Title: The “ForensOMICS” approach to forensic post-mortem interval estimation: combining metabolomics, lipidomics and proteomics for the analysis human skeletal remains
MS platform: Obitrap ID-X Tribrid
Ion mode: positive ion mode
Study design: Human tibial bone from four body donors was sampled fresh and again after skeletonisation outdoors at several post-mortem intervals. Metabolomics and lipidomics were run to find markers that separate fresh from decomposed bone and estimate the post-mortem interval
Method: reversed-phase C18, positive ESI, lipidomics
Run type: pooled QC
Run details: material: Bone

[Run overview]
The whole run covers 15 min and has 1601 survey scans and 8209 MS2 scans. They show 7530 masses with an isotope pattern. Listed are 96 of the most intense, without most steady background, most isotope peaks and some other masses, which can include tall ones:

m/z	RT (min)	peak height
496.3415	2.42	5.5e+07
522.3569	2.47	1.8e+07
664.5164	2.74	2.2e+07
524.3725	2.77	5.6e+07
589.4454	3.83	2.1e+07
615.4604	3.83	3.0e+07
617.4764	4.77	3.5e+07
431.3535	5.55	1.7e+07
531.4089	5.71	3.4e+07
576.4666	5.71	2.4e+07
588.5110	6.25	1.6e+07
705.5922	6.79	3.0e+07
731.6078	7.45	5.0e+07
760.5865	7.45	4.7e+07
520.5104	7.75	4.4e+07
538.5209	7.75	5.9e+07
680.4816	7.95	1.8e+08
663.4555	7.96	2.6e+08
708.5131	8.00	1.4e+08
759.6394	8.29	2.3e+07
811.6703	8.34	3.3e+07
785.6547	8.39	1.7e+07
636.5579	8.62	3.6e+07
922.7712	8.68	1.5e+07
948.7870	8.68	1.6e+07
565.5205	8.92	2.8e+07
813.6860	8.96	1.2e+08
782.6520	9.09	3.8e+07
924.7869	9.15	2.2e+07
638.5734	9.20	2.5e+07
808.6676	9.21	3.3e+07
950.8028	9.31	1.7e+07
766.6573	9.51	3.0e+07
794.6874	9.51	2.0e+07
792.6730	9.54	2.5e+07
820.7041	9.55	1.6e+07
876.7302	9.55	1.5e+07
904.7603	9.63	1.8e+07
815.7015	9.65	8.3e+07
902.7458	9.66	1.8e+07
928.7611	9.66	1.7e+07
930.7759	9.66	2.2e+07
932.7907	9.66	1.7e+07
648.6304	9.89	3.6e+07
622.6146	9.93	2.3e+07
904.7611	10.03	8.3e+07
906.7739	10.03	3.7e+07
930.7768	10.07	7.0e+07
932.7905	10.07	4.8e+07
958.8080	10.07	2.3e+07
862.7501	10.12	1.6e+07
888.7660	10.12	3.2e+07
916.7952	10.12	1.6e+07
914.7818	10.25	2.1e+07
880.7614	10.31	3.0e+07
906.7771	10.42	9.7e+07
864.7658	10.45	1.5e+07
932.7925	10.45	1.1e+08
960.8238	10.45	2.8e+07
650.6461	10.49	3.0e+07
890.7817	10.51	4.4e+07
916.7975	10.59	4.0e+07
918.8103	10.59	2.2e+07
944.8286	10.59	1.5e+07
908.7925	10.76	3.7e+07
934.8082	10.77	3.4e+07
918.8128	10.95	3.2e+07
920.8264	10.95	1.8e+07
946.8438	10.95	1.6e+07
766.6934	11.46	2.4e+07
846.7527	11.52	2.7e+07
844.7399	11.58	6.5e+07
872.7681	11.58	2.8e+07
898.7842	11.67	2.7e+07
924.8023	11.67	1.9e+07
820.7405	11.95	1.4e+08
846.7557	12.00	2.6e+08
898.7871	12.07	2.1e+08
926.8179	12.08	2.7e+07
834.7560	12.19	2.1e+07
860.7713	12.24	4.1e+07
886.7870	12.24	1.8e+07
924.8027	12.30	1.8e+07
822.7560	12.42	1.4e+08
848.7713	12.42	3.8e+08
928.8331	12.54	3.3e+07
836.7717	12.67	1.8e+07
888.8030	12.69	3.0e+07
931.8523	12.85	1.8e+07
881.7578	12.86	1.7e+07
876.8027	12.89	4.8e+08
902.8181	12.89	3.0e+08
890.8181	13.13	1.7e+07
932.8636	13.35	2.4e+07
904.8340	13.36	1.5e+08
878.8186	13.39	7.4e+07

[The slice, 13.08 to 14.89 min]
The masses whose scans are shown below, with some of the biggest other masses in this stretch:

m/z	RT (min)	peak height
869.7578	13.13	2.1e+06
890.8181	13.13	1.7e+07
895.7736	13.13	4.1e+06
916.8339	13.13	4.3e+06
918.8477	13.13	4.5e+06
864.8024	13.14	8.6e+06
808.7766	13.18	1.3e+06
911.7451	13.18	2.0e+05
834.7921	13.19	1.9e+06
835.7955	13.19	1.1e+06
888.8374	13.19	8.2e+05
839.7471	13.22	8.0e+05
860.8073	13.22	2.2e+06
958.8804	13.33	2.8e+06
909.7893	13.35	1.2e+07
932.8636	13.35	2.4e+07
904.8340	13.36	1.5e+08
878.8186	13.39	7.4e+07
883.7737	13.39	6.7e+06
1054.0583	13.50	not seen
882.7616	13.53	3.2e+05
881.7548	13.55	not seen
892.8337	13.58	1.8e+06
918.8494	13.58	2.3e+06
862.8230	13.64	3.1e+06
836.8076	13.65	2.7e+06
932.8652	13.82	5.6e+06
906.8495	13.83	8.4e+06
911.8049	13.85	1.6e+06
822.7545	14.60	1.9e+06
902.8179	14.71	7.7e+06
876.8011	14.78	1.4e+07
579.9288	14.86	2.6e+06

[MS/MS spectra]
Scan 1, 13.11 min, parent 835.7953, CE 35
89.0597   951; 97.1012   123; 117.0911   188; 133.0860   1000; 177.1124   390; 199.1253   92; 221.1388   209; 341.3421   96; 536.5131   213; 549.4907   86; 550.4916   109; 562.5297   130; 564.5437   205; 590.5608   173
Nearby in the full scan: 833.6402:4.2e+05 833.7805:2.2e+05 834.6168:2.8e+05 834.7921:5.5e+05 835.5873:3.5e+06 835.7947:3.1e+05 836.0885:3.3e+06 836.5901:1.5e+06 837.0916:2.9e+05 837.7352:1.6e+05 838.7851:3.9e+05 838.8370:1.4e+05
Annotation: Best ion formula, uncertain: C53H104NO5+. The spectrum may be mixed.

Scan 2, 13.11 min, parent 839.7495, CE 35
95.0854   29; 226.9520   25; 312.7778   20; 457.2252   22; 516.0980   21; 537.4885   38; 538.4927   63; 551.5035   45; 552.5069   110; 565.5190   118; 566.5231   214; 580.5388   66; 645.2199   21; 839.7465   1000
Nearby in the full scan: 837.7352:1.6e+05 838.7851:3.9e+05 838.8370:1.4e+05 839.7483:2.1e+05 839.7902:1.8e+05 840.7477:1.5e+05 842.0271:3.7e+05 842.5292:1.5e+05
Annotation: Composition C53H100NaO5+; not identified further. This ion alone may not settle the call.

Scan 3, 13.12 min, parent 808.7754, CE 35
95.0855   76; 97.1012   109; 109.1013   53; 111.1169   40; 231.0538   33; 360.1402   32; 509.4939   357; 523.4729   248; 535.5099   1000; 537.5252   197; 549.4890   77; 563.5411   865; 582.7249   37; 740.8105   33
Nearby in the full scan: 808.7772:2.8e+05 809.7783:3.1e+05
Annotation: C51H102NO5+; most likely C51H98O5 as [M+NH4]+. No structure assigned. Class: Glycerolipids.
Peaks: 563.5411: C37H71O3+; 537.5252: C35H69O3+; 535.5099: C35H67O3+; 523.4729: C33H63O4+; 509.4939: C33H65O3+; 111.1169: C8H15+; 109.1013: C8H13+; 97.1012: C7H13+; 95.0855: C7H11+

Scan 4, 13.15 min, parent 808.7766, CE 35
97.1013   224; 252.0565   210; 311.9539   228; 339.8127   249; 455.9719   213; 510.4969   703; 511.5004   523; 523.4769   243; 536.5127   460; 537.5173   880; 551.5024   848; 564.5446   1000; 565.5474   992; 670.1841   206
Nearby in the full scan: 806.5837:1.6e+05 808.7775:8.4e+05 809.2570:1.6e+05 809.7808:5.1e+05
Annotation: Composition C51H102NO5+; not identified further. A better scan would help confirm this.

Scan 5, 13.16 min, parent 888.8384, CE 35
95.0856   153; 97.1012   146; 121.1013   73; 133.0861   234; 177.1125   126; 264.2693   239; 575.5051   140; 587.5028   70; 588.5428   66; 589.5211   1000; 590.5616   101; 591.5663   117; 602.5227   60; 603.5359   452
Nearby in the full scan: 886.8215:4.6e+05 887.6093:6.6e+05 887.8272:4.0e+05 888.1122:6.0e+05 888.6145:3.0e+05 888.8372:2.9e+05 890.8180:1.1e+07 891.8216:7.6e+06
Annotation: Best ion formula, uncertain: C57H110NO5+. A better scan would help confirm this. The spectrum may be mixed.
Peaks: 603.5359: C39H71O4+; 589.5211: C38H69O4+; 575.5051: C37H67O4+; 264.2693: C18H34N+; 121.1013: C9H13+; 97.1012: C7H13+; 95.0856: C7H11+

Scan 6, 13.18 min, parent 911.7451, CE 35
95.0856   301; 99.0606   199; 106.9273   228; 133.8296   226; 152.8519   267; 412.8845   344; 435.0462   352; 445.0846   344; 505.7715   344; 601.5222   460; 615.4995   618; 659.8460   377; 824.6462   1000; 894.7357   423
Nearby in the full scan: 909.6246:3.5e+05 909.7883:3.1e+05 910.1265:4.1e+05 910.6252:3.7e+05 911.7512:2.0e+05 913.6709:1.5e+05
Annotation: Best ion formula, uncertain: C56H104KO6+. This ion alone may not settle the call. Some main peaks are unassigned, so the spectrum may be mixed.

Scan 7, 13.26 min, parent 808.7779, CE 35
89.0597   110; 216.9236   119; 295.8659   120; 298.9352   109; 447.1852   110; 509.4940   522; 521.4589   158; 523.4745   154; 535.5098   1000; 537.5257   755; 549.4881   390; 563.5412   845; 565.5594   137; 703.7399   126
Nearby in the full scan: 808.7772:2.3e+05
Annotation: C51H102NO5+; most likely C51H98O5 as [M+NH4]+. No structure assigned. Class: Glycerolipids.
Peaks: 563.5412: C37H71O3+; 537.5257: C35H69O3+; 535.5098: C35H67O3+; 523.4745: C33H63O4+; 509.4940: C33H65O3+

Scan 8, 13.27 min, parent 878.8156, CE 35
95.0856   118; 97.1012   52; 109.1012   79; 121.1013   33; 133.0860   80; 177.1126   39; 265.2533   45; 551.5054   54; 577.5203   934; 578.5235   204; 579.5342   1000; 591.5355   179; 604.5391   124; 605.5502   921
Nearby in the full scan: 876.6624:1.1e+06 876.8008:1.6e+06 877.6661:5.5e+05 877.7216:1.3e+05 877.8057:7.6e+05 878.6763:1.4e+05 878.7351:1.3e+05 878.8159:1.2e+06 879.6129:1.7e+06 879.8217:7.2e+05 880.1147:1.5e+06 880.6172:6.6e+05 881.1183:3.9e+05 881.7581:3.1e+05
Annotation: triacylglycerol; TG 52:1; C55H104O6; [M+NH4]+. Sum composition; the individual chains are not resolved.
Peaks: 605.5502: C39H73O4+; 591.5355: C38H71O4+; 579.5342: C37H71O4+; 577.5203: C37H69O4+; 551.5054: C35H67O4+; 265.2533: C18H33O+; 109.1012: C8H13+; 97.1012: C7H13+; 95.0856: C7H11+

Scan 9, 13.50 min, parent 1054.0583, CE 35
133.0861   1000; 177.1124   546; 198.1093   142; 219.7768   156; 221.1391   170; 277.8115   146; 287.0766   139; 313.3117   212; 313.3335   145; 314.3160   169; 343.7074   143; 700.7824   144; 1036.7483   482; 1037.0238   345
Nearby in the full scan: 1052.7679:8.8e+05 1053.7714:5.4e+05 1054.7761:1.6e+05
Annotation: No annotation.

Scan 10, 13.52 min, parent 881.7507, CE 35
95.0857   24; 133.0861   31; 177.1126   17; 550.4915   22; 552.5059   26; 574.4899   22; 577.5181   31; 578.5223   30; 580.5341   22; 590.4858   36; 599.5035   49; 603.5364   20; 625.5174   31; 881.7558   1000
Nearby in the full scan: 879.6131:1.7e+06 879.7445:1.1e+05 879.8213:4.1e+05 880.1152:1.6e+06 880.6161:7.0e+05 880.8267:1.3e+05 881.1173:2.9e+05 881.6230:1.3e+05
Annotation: Low-mass fragments fit 95.0857 C7H11+.

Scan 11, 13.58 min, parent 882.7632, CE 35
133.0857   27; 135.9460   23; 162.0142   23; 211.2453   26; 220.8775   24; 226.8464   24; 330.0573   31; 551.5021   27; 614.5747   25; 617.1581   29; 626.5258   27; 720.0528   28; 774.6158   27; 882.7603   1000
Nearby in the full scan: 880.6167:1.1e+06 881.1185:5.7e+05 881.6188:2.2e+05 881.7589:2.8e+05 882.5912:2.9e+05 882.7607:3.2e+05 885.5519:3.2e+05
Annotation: Best ion formula, uncertain: C55H102NaO6+. The selected precursor is its M+1 isotope peak.

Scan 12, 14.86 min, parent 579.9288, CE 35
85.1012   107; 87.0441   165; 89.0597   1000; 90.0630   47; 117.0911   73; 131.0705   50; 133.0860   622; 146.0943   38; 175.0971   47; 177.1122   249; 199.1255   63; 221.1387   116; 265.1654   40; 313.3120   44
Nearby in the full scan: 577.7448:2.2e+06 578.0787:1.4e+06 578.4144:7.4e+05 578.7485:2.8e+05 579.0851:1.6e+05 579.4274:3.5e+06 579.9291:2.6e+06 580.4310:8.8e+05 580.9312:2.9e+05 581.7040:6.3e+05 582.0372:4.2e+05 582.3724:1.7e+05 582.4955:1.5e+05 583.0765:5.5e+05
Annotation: Low-mass fragments fit 117.0911 C6H13O2+, 89.0597 C4H9O2+, 87.0441 C4H7O2+, 85.1012 C6H13+. Possible markers: 89.0597 (polyethylene glycol unit). The spectrum may be mixed.

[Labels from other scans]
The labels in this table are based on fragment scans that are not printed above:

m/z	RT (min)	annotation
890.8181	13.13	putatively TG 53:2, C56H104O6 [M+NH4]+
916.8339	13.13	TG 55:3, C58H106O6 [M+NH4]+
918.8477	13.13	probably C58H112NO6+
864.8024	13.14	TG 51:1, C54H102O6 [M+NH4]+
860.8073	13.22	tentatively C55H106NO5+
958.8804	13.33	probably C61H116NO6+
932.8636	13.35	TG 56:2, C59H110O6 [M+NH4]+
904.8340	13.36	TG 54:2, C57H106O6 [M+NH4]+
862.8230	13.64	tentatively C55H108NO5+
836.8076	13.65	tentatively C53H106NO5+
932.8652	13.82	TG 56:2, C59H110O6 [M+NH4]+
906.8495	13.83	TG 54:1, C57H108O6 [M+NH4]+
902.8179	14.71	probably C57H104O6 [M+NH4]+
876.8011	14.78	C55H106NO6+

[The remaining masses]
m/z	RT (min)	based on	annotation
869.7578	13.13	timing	probably [M+Na]+ of the molecule that gives 864.8024 (TG 51:1)
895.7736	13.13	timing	probably [M+Na]+ of the molecule that gives 890.8181 (putatively TG 53:2)
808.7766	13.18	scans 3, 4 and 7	probably C51H98O5 [M+NH4]+
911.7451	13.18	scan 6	tentatively C56H104KO6+ (the spectrum may be mixed)
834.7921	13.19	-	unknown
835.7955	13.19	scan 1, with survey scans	probably an isotope peak of 834.7921
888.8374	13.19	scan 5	tentatively C57H110NO5+ (the spectrum may be mixed)
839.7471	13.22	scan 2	probably C53H100NaO5+
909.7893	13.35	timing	probably [M+Na]+ of the molecule that gives 904.8340 (TG 54:2)
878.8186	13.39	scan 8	TG 52:1, C55H104O6 [M+NH4]+
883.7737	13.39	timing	probably [M+Na]+ of the molecule that gives 878.8186 (TG 52:1)
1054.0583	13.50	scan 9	unknown
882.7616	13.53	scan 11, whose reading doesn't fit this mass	unknown
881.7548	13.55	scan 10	unknown
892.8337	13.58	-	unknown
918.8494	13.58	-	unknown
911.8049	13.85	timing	probably [M+Na]+ of the molecule that gives 906.8495 (TG 54:1)
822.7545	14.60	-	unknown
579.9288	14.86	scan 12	unknown

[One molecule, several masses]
- At 13.13 min, 2 masses probably come from one molecule, putatively TG 53:2 (C56H104O6): 890.8181 [M+NH4]+ and 895.7736 [M+Na]+.
- At 13.14 min, 2 masses probably come from one molecule, TG 51:1 (C54H102O6): 864.8024 [M+NH4]+ and 869.7578 [M+Na]+.
- At 13.36 min, 2 masses probably come from one molecule, TG 54:2 (C57H106O6): 904.8340 [M+NH4]+ and 909.7893 [M+Na]+.
- At 13.39 min, 2 masses probably come from one molecule, TG 52:1 (C55H104O6): 878.8186 [M+NH4]+ and 883.7737 [M+Na]+.
- At 13.83 min, 2 masses probably come from one molecule, TG 54:1 (C57H108O6): 906.8495 [M+NH4]+ and 911.8049 [M+Na]+.